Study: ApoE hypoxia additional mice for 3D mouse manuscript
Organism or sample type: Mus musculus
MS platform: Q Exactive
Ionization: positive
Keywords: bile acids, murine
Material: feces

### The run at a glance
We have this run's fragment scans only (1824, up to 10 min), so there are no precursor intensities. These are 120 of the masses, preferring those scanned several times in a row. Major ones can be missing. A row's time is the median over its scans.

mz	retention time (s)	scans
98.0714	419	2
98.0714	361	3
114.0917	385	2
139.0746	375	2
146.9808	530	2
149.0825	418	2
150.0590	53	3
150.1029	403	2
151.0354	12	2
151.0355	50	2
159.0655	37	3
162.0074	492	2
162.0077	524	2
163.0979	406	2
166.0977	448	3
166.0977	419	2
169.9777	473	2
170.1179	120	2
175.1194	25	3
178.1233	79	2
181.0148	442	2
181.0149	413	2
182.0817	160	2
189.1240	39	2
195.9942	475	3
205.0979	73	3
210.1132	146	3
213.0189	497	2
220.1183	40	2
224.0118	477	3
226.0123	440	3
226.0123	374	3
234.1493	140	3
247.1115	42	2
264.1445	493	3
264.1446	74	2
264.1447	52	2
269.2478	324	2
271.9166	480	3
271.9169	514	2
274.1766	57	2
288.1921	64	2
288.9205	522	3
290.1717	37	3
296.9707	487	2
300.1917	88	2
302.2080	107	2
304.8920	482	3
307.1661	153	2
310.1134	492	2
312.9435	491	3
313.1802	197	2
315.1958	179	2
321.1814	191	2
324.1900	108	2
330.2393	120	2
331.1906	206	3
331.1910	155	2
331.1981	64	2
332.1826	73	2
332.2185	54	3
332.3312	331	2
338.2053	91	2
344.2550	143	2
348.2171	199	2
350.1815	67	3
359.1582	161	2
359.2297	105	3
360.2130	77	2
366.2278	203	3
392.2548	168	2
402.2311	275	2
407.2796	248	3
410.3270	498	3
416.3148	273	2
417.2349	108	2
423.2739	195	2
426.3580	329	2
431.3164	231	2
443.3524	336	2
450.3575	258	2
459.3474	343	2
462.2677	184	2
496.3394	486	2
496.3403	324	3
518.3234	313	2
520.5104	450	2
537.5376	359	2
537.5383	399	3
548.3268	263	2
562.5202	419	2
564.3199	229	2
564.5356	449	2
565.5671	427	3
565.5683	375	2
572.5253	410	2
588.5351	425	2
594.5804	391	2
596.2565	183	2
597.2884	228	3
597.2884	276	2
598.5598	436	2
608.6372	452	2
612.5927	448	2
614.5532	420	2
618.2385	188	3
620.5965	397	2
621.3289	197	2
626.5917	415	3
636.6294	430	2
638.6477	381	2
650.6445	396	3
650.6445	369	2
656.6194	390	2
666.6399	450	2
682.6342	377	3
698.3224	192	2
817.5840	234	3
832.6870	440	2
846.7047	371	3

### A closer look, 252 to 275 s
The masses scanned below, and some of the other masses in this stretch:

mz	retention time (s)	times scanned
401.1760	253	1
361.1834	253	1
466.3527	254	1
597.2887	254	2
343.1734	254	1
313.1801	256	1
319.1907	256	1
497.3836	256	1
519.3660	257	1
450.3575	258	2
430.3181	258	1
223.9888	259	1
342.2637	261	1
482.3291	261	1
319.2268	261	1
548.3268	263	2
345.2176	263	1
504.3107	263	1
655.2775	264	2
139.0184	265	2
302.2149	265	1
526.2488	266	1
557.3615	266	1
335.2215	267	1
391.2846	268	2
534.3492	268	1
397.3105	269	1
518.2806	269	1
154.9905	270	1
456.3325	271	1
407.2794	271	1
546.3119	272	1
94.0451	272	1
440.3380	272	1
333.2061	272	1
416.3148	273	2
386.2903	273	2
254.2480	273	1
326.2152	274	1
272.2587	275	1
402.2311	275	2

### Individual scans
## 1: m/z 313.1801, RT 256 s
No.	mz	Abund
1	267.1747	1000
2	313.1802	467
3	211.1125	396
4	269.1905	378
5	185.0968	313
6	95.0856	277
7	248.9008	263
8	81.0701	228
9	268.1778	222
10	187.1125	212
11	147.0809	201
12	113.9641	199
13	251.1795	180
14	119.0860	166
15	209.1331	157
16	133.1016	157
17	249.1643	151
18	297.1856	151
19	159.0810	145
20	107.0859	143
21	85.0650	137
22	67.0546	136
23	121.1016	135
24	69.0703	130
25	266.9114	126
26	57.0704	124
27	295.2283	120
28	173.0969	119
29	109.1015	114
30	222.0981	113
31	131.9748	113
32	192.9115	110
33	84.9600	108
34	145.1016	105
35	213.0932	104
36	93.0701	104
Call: Composition C20H25O3+; not identified further. Estimated probability 0.98.
Assigned peaks: 313.1802 C20H25O3+ (precursor); 269.1905 C19H25O+ (CO2 lost); 267.1747 C19H23O+ (CH2O2 lost); 251.1795 C19H23+ (CH2O3 lost); 249.1643 C19H21+ (CH2O2 + H2O lost); 211.1125 C15H15O+ (C5H10O2 lost); 209.1331 C16H17+ (C4H8O3 lost); 187.1125 C13H15O+ (C7H10O2 lost); 185.0968 C13H13O+ (C7H12O2 lost); 173.0969 C12H13O+ (C8H12O2 lost); 159.0810 C11H11O+ (C9H14O2 lost); 147.0809 C10H11O+ (C10H14O2 lost); 145.1016 C11H13+ (C9H12O3 lost); 133.1016 C10H13+ (C10H12O3 lost); 121.1016 C9H13+ (C11H12O3 lost); 119.0860 C9H11+ (C11H14O3 lost); 109.1015 C8H13+; 107.0859 C8H11+; 95.0856 C7H11+; 93.0701 C7H9+; 85.0650 C5H9O+; 81.0701 C6H9+; 69.0703 C5H9+; 67.0546 C5H7+; 57.0704 C4H9+

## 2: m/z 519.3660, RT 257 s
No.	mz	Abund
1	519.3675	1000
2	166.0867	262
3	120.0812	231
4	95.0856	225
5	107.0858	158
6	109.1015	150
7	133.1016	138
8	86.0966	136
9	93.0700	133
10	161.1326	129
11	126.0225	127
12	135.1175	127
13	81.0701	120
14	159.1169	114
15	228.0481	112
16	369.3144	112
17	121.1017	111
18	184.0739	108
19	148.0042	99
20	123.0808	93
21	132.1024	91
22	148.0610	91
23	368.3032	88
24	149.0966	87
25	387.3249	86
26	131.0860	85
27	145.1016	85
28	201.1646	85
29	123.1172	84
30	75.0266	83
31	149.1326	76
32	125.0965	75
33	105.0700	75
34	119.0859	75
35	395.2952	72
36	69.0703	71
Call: Precursor loses C5H8O4 to 387.3249. By mass alone: 161.1326 C12H17+, 159.1169 C12H15+, 149.1326 C11H17+, 149.0966 C10H13O+, 148.0610 C5H10NO4+, 145.1016 C11H13+, 135.1175 C10H15+, 133.1016 C10H13+, 132.1024 C6H14NO2+, 131.0860 C10H11+, 125.0965 C8H13O+, 123.1172 C9H15+, 123.0808 C8H11O+, 121.1017 C9H13+, 120.0812 C8H10N+, 119.0859 C9H11+, 109.1015 C8H13+, 107.0858 C8H11+, 105.0700 C8H9+, 95.0856 C7H11+, 93.0700 C7H9+, 86.0966 C5H12N+, 81.0701 C6H9+, 69.0703 C5H9+. Often a marker: 120.0812 (phenylalanine immonium); isomers are possible.

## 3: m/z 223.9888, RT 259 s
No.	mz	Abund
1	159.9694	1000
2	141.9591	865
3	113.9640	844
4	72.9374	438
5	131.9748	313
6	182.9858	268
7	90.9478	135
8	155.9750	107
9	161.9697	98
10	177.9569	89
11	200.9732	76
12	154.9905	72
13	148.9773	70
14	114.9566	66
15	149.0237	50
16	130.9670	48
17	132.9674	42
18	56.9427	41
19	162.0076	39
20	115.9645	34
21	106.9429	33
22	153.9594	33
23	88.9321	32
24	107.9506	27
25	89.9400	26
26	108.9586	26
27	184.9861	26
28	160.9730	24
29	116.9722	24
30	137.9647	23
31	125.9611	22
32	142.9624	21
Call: Likely inorganic or metal-containing ion. Estimated probability 0.80.

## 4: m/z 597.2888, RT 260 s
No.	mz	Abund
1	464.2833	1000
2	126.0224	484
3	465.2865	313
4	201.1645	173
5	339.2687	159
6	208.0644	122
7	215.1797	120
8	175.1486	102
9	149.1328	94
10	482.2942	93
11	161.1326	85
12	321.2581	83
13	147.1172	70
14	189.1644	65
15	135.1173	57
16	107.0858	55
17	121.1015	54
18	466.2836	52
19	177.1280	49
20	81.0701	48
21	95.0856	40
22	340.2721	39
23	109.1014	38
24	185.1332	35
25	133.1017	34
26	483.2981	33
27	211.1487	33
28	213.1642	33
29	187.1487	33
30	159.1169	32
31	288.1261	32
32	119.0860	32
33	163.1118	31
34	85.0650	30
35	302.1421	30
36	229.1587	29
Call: Taurochenodeoxycholic acid 3-sulfate, CC(CCC(=O)NCCS(=O)(=O)O)C1CCC2C3C(O)CC4CC(OS(=O)(=O)O)CCC4(C)C3CCC12C or a close isomer (C26H45NO9S2, [M+NH4]+). Estimated probability 0.91. Class: Steroids and steroid derivatives.
Candidates for C26H45NO9S2 [M+NH4]+, with the chance of each: Taurochenodeoxycholic acid 3-sulfate, CC(CCC(=O)NCCS(=O)(=O)O)C1CCC2C3C(O)CC4CC(OS(=O)(=O)O)CCC4(C)C3CCC12C, p=38%; Taurochenodeoxycholic acid 7-sulfate, CC(CCC(=O)NCCS(=O)(=O)O)C1CCC2C3C(OS(=O)(=O)O)CC4CC(O)CCC4(C)C3CCC12C, p=12%; taurodeoxycholic acid 3-sulfate, CC(CCC(=O)NCCS(=O)(=O)O)C1CCC2C3CCC4CC(OS(=O)(=O)O)CCC4(C)C3CC(O)C12C, p=9%; something else, p=41%
Assigned peaks: 466.2836 C22H44NO7S+ (C4H5NO2S lost); 339.2687 C24H35O+; 215.1797 C16H23+; 208.0644 C7H14NO4S+; 201.1645 C15H21+; 189.1644 C14H21+; 177.1280 C12H17O+; 175.1486 C13H19+; 161.1326 C12H17+; 149.1328 C11H17+; 147.1172 C11H15+; 135.1173 C10H15+; 126.0224 C2H8NO3S+; 121.1015 C9H13+; 107.0858 C8H11+; 81.0701 C6H9+

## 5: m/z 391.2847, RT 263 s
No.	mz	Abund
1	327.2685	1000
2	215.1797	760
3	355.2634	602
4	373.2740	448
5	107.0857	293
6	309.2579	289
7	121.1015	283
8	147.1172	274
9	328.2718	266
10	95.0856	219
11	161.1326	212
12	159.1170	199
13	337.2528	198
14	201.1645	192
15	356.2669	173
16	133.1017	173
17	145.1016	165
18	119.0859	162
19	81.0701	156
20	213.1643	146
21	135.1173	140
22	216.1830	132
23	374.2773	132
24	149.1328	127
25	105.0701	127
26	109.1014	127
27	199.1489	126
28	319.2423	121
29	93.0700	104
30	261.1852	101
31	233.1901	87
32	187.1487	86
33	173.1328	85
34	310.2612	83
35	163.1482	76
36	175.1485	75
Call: Neutral formula C24H38O4 ([M+H]+); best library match 12-Ketolithocholic acid, SMILES CC(CCC(=O)O)C1CCC2C3CCC4CC(O)CCC4(C)C3CC(=O)C12C. Belongs to Steroids and steroid derivatives.
Assigned peaks: 373.2740 C24H37O3+ (H2O lost); 355.2634 C24H35O2+ (2 H2O lost); 337.2528 C24H33O+ (3 H2O lost); 327.2685 C23H35O+ (CH2O2 + H2O lost); 319.2423 C24H31+; 309.2579 C23H33+; 261.1852 C17H25O2+ (C7H14O2 lost); 215.1797 C16H23+ (C8H16O4 lost); 213.1643 C16H21+ (C8H18O4 lost); 201.1645 C15H21+ (C9H18O4 lost); 199.1489 C15H19+ (C9H20O4 lost); 187.1487 C14H19+; 175.1485 C13H19+; 173.1328 C13H17+; 163.1482 C12H19+; 161.1326 C12H17+; 159.1170 C12H15+; 149.1328 C11H17+; 147.1172 C11H15+; 145.1016 C11H13+; 135.1173 C10H15+; 133.1017 C10H13+; 121.1015 C9H13+; 119.0859 C9H11+; 109.1014 C8H13+; 107.0857 C8H11+; 105.0701 C8H9+; 95.0856 C7H11+

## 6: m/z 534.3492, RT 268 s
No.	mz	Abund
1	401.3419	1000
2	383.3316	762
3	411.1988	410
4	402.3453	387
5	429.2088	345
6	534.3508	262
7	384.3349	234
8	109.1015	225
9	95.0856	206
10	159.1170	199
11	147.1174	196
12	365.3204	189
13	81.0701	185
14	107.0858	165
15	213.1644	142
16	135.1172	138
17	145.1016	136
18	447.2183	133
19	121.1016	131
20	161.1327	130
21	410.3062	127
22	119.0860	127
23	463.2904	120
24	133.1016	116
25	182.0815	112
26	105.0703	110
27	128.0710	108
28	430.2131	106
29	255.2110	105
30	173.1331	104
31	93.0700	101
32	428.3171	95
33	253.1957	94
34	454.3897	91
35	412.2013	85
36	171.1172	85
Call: Ion formula probably C27H52NO7S+. This scan alone may not settle the call.

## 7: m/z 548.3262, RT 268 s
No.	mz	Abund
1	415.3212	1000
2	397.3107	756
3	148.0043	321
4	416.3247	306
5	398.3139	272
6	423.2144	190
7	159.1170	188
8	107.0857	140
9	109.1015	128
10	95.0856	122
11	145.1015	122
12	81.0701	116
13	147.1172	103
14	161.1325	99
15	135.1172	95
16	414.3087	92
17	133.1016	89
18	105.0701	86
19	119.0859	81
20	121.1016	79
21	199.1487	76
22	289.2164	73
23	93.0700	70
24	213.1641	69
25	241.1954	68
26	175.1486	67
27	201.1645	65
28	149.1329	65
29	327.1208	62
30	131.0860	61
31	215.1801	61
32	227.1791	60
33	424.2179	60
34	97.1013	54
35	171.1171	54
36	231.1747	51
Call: Likely formula C27H46O8S ([M+NH4]+, ion C27H50NO8S+).

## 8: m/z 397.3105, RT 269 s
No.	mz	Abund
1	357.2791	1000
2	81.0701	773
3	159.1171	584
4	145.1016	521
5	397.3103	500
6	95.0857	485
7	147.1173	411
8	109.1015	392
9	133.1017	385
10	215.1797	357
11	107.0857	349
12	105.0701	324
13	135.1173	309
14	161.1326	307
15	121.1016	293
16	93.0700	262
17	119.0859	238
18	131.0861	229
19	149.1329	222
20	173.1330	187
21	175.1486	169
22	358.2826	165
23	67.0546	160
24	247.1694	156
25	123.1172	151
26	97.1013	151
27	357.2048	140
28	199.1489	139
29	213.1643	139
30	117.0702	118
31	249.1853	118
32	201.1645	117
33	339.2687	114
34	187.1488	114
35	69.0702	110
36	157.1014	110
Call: Composition C27H41O2+; not identified further. Estimated probability 1.00. Class: Steroids and steroid derivatives.
Assigned peaks: 397.3103 C27H41O2+ (precursor); 357.2791 C24H37O2+ (C3H4 lost); 339.2687 C24H35O+ (C3H6O lost); 249.1853 C16H25O2+ (C11H16 lost); 247.1694 C16H23O2+ (C11H18 lost); 215.1797 C16H23+ (C11H18O2 lost); 213.1643 C16H21+ (C11H20O2 lost); 201.1645 C15H21+ (C12H20O2 lost); 199.1489 C15H19+ (C12H22O2 lost); 187.1488 C14H19+; 175.1486 C13H19+; 173.1330 C13H17+; 161.1326 C12H17+; 159.1171 C12H15+; 157.1014 C12H13+; 149.1329 C11H17+; 147.1173 C11H15+; 145.1016 C11H13+; 135.1173 C10H15+; 133.1017 C10H13+; 131.0861 C10H11+; 123.1172 C9H15+; 121.1016 C9H13+; 119.0859 C9H11+; 117.0702 C9H9+; 109.1015 C8H13+; 107.0857 C8H11+; 105.0701 C8H9+; 97.1013 C7H13+; 95.0857 C7H11+; 93.0700 C7H9+; 81.0701 C6H9+; 69.0702 C5H9+; 67.0546 C5H7+

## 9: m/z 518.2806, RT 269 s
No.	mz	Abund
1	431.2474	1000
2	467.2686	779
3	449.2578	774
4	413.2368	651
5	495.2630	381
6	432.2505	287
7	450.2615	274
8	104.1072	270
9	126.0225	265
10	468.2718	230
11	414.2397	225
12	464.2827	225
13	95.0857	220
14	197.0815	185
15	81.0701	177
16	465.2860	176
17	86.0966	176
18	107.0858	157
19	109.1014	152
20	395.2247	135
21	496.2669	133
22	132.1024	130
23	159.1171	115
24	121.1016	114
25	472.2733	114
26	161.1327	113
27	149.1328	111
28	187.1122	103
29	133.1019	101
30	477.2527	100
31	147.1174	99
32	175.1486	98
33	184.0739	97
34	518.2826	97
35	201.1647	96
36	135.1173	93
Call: By mass alone: 161.1327 C12H17+, 159.1171 C12H15+, 149.1328 C11H17+, 147.1174 C11H15+, 135.1173 C10H15+, 133.1019 C10H13+, 132.1024 C6H14NO2+, 121.1016 C9H13+, 109.1014 C8H13+, 107.0858 C8H11+, 104.1072 C5H14NO+, 95.0857 C7H11+, 86.0966 C5H12N+, 81.0701 C6H9+. Often a marker: 104.1072 (choline); isomers are possible.

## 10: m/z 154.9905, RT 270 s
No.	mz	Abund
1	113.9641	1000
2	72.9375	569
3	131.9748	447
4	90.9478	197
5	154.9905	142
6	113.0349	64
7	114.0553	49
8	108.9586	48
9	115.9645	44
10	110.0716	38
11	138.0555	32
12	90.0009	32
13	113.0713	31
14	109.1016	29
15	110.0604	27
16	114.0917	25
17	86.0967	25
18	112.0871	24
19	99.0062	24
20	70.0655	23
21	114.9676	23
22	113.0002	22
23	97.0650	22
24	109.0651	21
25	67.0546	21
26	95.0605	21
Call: Likely inorganic or metal-containing ion. Estimated probability 0.80.

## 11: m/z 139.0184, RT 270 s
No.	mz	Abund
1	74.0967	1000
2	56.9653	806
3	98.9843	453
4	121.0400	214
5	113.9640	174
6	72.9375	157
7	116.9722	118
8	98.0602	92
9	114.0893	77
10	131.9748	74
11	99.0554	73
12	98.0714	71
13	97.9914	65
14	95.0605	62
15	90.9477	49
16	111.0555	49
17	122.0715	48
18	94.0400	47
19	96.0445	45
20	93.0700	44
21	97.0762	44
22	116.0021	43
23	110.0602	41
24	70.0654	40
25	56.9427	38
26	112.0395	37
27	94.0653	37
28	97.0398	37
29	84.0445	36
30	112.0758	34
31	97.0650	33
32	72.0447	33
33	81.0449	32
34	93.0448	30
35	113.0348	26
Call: No confident match or formula.

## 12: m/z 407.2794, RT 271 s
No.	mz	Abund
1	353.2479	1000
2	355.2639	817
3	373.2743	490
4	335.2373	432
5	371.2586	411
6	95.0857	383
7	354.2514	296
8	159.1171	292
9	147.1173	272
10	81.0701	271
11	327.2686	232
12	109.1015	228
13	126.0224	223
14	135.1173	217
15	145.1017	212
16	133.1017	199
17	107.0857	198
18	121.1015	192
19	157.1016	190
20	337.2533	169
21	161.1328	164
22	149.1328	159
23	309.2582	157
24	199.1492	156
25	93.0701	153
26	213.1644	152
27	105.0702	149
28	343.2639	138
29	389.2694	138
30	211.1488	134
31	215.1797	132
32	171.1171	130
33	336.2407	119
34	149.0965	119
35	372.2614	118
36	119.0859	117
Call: Likely formula C24H38O5 ([M+H]+, ion C24H39O5+). Estimated probability 0.88. Class: Steroids and steroid derivatives.
Candidates for C24H38O5 [M+H]+, with the chance of each: 3-Dehydrocholic acid, CC(CCC(=O)O)C1CCC2C3C(O)CC4CC(=O)CCC4(C)C3CC(O)C12C, p=18%; 6alpha,7alpha-Dihydroxy-3-oxo-5beta-cholan-24-oic Acid, CC(CCC(=O)O)C1CCC2C3C(O)C(O)C4CC(=O)CCC4(C)C3CCC12C, p=8%; CC(CCC(=O)O)C1CCC2C3C(O)CC4CC(O)CCC4(C)C3C(=O)CC12C, p=4%; CC(CCC(=O)O)C1CC(=O)C2C3CCC4CC(O)CCC4(C)C3CC(O)C12C, p=3%; something else, p=67%
Assigned peaks: 389.2694 C24H37O4+ (H2O lost); 371.2586 C24H35O3+ (2 H2O lost); 353.2479 C24H33O2+ (3 H2O lost); 343.2639 C23H35O2+ (CH2O2 + H2O lost); 335.2373 C24H31O+; 327.2686 C23H35O+ (CH4O4 lost); 309.2582 C23H33+; 215.1797 C16H23+ (C8H16O5 lost); 213.1644 C16H21+ (C8H18O5 lost); 211.1488 C16H19+; 199.1492 C15H19+; 171.1171 C13H15+; 161.1328 C12H17+; 159.1171 C12H15+; 157.1016 C12H13+; 149.1328 C11H17+; 149.0965 C10H13O+; 147.1173 C11H15+; 145.1017 C11H13+; 135.1173 C10H15+; 133.1017 C10H13+; 121.1015 C9H13+; 119.0859 C9H11+; 109.1015 C8H13+; 107.0857 C8H11+; 105.0702 C8H9+; 95.0857 C7H11+; 93.0701 C7H9+; 81.0701 C6H9+

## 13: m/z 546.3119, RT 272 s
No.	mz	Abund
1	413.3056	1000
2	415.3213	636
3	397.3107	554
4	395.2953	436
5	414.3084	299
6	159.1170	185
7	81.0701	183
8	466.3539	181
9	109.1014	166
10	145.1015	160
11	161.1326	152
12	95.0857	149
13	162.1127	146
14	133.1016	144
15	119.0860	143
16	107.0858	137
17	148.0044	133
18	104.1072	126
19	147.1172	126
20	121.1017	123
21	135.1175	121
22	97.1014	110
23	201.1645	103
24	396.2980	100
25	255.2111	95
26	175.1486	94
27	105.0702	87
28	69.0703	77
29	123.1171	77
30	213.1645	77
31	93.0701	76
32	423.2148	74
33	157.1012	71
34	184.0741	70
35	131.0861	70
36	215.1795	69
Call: Precursor loses SO3 to 466.3539. By mass alone: 162.1127 C7H16NO3+, 161.1326 C12H17+, 159.1170 C12H15+, 157.1012 C12H13+, 147.1172 C11H15+, 145.1015 C11H13+, 135.1175 C10H15+, 133.1016 C10H13+, 131.0861 C10H11+, 123.1171 C9H15+, 121.1017 C9H13+, 119.0860 C9H11+, 109.1014 C8H13+, 107.0858 C8H11+, 105.0702 C8H9+, 104.1072 C5H14NO+, 97.1014 C7H13+, 95.0857 C7H11+, 93.0701 C7H9+, 81.0701 C6H9+, 69.0703 C5H9+.

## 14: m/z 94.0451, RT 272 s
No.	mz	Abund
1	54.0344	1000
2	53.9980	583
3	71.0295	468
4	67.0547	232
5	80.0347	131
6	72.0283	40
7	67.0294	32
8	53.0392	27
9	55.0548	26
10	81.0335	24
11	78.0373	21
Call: Unassigned.

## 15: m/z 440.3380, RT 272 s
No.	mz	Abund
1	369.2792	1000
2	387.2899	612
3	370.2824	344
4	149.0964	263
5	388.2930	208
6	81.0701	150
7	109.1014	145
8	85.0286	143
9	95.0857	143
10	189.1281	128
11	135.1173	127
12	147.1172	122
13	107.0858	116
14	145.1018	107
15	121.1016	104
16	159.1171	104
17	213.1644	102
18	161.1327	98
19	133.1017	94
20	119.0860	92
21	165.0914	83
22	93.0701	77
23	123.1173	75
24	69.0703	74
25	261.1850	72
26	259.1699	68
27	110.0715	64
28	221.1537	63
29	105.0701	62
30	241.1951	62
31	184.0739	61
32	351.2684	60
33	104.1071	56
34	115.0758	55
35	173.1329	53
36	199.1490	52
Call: Likely formula C25H42O5 ([M+NH4]+, ion C25H46NO5+). Estimated probability 0.98. Class: Steroids and steroid derivatives.
Candidates for C25H42O5 [M+NH4]+, with the chance of each: CC(CC(C)C1CCC2C3C(O)CC4CC(O)CCC4(C)C3CC(O)C12C)C(=O)O, p=6%; 7-Methyl-cholic acid, CC(CCC(=O)O)C1CCC2C3C(CC(O)C12C)C1(C)CCC(O)CC1CC3(C)O, p=5%; CC(CCC(=O)O)C1(C)CCC2C3C(O)CC4CC(O)CCC4(C)C3CC(O)C21C, p=3%; CC(CCC(=O)O)C1CCC2C1(C)C(O)CC1C3(C)CCC(O)CC3CC(O)C12C, p=3%; something else, p=83%
Assigned peaks: 387.2899 C25H39O3+ (2 H2O + NH3 lost); 369.2792 C25H37O2+; 351.2684 C25H35O+; 241.1951 C18H25+; 221.1537 C14H21O2+; 213.1644 C16H21+; 199.1490 C15H19+; 189.1281 C13H17O+; 173.1329 C13H17+; 165.0914 C10H13O2+; 161.1327 C12H17+; 159.1171 C12H15+; 149.0964 C10H13O+; 147.1172 C11H15+; 145.1018 C11H13+; 135.1173 C10H15+; 133.1017 C10H13+; 123.1173 C9H15+; 121.1016 C9H13+; 119.0860 C9H11+; 115.0758 C6H11O2+; 109.1014 C8H13+; 107.0858 C8H11+; 105.0701 C8H9+; 95.0857 C7H11+; 93.0701 C7H9+; 85.0286 C4H5O2+; 81.0701 C6H9+; 69.0703 C5H9+

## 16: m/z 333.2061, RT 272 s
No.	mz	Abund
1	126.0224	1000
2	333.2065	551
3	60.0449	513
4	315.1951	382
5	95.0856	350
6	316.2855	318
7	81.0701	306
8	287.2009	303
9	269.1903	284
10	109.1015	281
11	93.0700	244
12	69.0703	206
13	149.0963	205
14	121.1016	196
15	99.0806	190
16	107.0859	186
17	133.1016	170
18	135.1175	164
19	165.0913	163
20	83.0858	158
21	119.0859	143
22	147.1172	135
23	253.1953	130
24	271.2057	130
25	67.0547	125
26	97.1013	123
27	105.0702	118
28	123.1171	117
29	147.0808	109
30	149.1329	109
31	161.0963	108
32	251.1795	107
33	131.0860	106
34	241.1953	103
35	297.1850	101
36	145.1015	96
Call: Composition C20H29O4+; not identified further. Estimated probability 0.99.
Candidates for C20H28O4 [M+H]+, with the chance of each: Gibberellin A12, C=C1CC23CC1CCC2C1(C)CCCC(C)(C(=O)O)C1C3C(=O)O, p=7%; C=C1C(=O)C23CCC4C(C)(C(=O)O)CCCC4(C)C2CCC1(O)C3, p=4%; something else, p=89%
Assigned peaks: 333.2065 C20H29O4+ (precursor); 315.1951 C20H27O3+ (H2O lost); 297.1850 C20H25O2+ (2 H2O lost); 287.2009 C19H27O2+ (CH2O2 lost); 271.2057 C19H27O+ (CH2O3 lost); 269.1903 C19H25O+ (CH2O2 + H2O lost); 253.1953 C19H25+ (CH4O4 lost); 251.1795 C19H23+; 241.1953 C18H25+ (C2H4O4 lost); 165.0913 C10H13O2+ (C10H16O2 lost); 161.0963 C11H13O+ (C9H16O3 lost); 149.1329 C11H17+ (C9H12O4 lost); 149.0963 C10H13O+ (C10H16O3 lost); 147.1172 C11H15+ (C9H14O4 lost); 147.0808 C10H11O+ (C10H18O3 lost); 145.1015 C11H13+ (C9H16O4 lost); 135.1175 C10H15+ (C10H14O4 lost); 133.1016 C10H13+; 131.0860 C10H11+; 123.1171 C9H15+; 121.1016 C9H13+; 119.0859 C9H11+; 109.1015 C8H13+; 107.0859 C8H11+; 105.0702 C8H9+; 99.0806 C6H11O+; 97.1013 C7H13+; 95.0856 C7H11+; 93.0700 C7H9+; 83.0858 C6H11+; 81.0701 C6H9+; 69.0703 C5H9+; 67.0547 C5H7+

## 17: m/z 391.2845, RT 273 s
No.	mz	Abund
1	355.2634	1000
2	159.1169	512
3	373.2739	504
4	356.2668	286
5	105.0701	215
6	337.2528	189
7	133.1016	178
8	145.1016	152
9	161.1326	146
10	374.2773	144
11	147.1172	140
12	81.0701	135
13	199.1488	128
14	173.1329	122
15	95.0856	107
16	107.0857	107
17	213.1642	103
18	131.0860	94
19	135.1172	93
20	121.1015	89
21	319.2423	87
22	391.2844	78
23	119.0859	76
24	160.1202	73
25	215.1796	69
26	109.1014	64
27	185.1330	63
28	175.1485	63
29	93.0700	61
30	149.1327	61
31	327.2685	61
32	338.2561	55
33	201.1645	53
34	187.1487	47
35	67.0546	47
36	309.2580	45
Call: Likely cholic acid, CC(CCC(=O)O)C1CCC2C3C(O)CC4CC(O)CCC4(C)C3CC(O)C12C or a close isomer (C24H40O5, [M+H-H2O]+). Estimated probability 0.74. Class: Steroids and steroid derivatives.
Candidates, with the chance of each: cholic acid, CC(CCC(=O)O)C1CCC2C3C(O)CC4CC(O)CCC4(C)C3CC(O)C12C as [M+H-H2O]+, p=35%; CC(CCC(=O)O)C1CCC2C3CCC4CC(O)CCC4(C)C34OC4CC12C as [M+H]+, p=4%; 3beta-Hydroxy-11-oxo-5beta-cholan-24-oic Acid, CC(CCC(=O)O)C1CCC2C3CCC4CC(O)CCC4(C)C3C(=O)CC12C as [M+H]+, p=4%; CC(CCC(=O)O)C1CCC2C3C(O)CC4CC(O)CCC4(C)C3C(O)CC12C as [M+H-H2O]+, p=4%; 3alpha,12alpha,15alpha-Trihydroxy-5beta-cholan-24-oic Acid, CC(CCC(=O)O)C1CC(O)C2C3CCC4CC(O)CCC4(C)C3CC(O)C12C as [M+H-H2O]+, p=4%; something else, p=49%
Assigned peaks: 391.2844 C24H39O4+ (precursor); 373.2739 C24H37O3+ (H2O lost); 355.2634 C24H35O2+ (2 H2O lost); 337.2528 C24H33O+ (3 H2O lost); 327.2685 C23H35O+ (CH2O2 + H2O lost); 319.2423 C24H31+; 309.2580 C23H33+; 215.1796 C16H23+ (C8H16O4 lost); 213.1642 C16H21+ (C8H18O4 lost); 201.1645 C15H21+ (C9H18O4 lost); 199.1488 C15H19+ (C9H20O4 lost); 187.1487 C14H19+; 185.1330 C14H17+; 175.1485 C13H19+; 173.1329 C13H17+; 161.1326 C12H17+; 159.1169 C12H15+; 149.1327 C11H17+; 147.1172 C11H15+; 145.1016 C11H13+; 135.1172 C10H15+; 133.1016 C10H13+; 131.0860 C10H11+; 121.1015 C9H13+; 119.0859 C9H11+; 109.1014 C8H13+; 107.0857 C8H11+; 105.0701 C8H9+; 95.0856 C7H11+; 93.0700 C7H9+; 81.0701 C6H9+; 67.0546 C5H7+

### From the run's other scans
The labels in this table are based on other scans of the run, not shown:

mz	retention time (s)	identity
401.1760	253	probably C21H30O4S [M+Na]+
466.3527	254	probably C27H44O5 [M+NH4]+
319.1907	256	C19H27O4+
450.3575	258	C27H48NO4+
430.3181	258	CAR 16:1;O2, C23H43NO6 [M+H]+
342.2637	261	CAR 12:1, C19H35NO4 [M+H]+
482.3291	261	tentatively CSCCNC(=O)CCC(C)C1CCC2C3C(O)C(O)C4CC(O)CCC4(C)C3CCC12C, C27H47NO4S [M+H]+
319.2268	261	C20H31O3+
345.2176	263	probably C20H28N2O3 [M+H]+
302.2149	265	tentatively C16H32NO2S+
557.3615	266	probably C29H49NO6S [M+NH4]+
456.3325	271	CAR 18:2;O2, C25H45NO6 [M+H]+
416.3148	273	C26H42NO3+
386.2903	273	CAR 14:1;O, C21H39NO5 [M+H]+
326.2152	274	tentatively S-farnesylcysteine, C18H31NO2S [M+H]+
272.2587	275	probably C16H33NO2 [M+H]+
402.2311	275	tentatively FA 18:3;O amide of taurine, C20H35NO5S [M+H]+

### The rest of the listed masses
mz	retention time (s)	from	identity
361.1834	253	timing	probably [M+H-H2O]+ of the molecule that gives 401.1760 (C21H30O4S)
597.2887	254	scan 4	Taurochenodeoxycholic acid 3-sulfate or an isomer, C26H45NO9S2 [M+NH4]+
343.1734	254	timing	probably [M+H-2H2O]+ of the molecule that gives 401.1760 (C21H30O4S)
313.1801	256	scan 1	C20H25O3+
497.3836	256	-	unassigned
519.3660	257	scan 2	unassigned
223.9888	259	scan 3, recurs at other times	probably an inorganic or metal-containing ion (perhaps background, or a peak's tail)
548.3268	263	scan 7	probably C27H46O8S [M+NH4]+
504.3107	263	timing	probably [M+Na]+ of the molecule that gives 482.3291 (C27H47NO4S)
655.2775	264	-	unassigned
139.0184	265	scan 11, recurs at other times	unassigned (perhaps background, or a peak's tail)
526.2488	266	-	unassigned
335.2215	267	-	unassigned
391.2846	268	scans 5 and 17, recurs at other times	putatively 12-Ketolithocholic acid, C24H38O4 [M+H]+ (perhaps background, or a peak's tail)
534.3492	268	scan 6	tentatively C27H52NO7S+
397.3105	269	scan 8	C27H41O2+
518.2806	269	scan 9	unassigned
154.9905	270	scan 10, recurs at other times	probably an inorganic or metal-containing ion (perhaps background, or a peak's tail)
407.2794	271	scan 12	probably C24H38O5 [M+H]+
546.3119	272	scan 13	unassigned
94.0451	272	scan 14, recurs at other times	unassigned (perhaps background, or a peak's tail)
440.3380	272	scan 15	probably C25H42O5 [M+NH4]+
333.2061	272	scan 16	C20H29O4+
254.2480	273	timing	probably [M+H-H2O]+ of the molecule that gives 272.2587 (C16H33NO2)

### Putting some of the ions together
- At 253 s, 3 masses probably come from one molecule, C21H30O4S: 401.1760 [M+Na]+, 361.1834 [M+H-H2O]+ and 343.1734 [M+H-2H2O]+.
- At 261 s, 2 masses probably come from one molecule, tentatively CSCCNC(=O)CCC(C)C1CCC2C3C(O)C(O)C4CC(O)CCC4(C)C3CCC12C (C27H47NO4S): 482.3291 [M+H]+ and 504.3107 [M+Na]+.
- At 275 s, 2 masses probably come from one molecule, C16H33NO2: 272.2587 [M+H]+ and 254.2480 [M+H-H2O]+.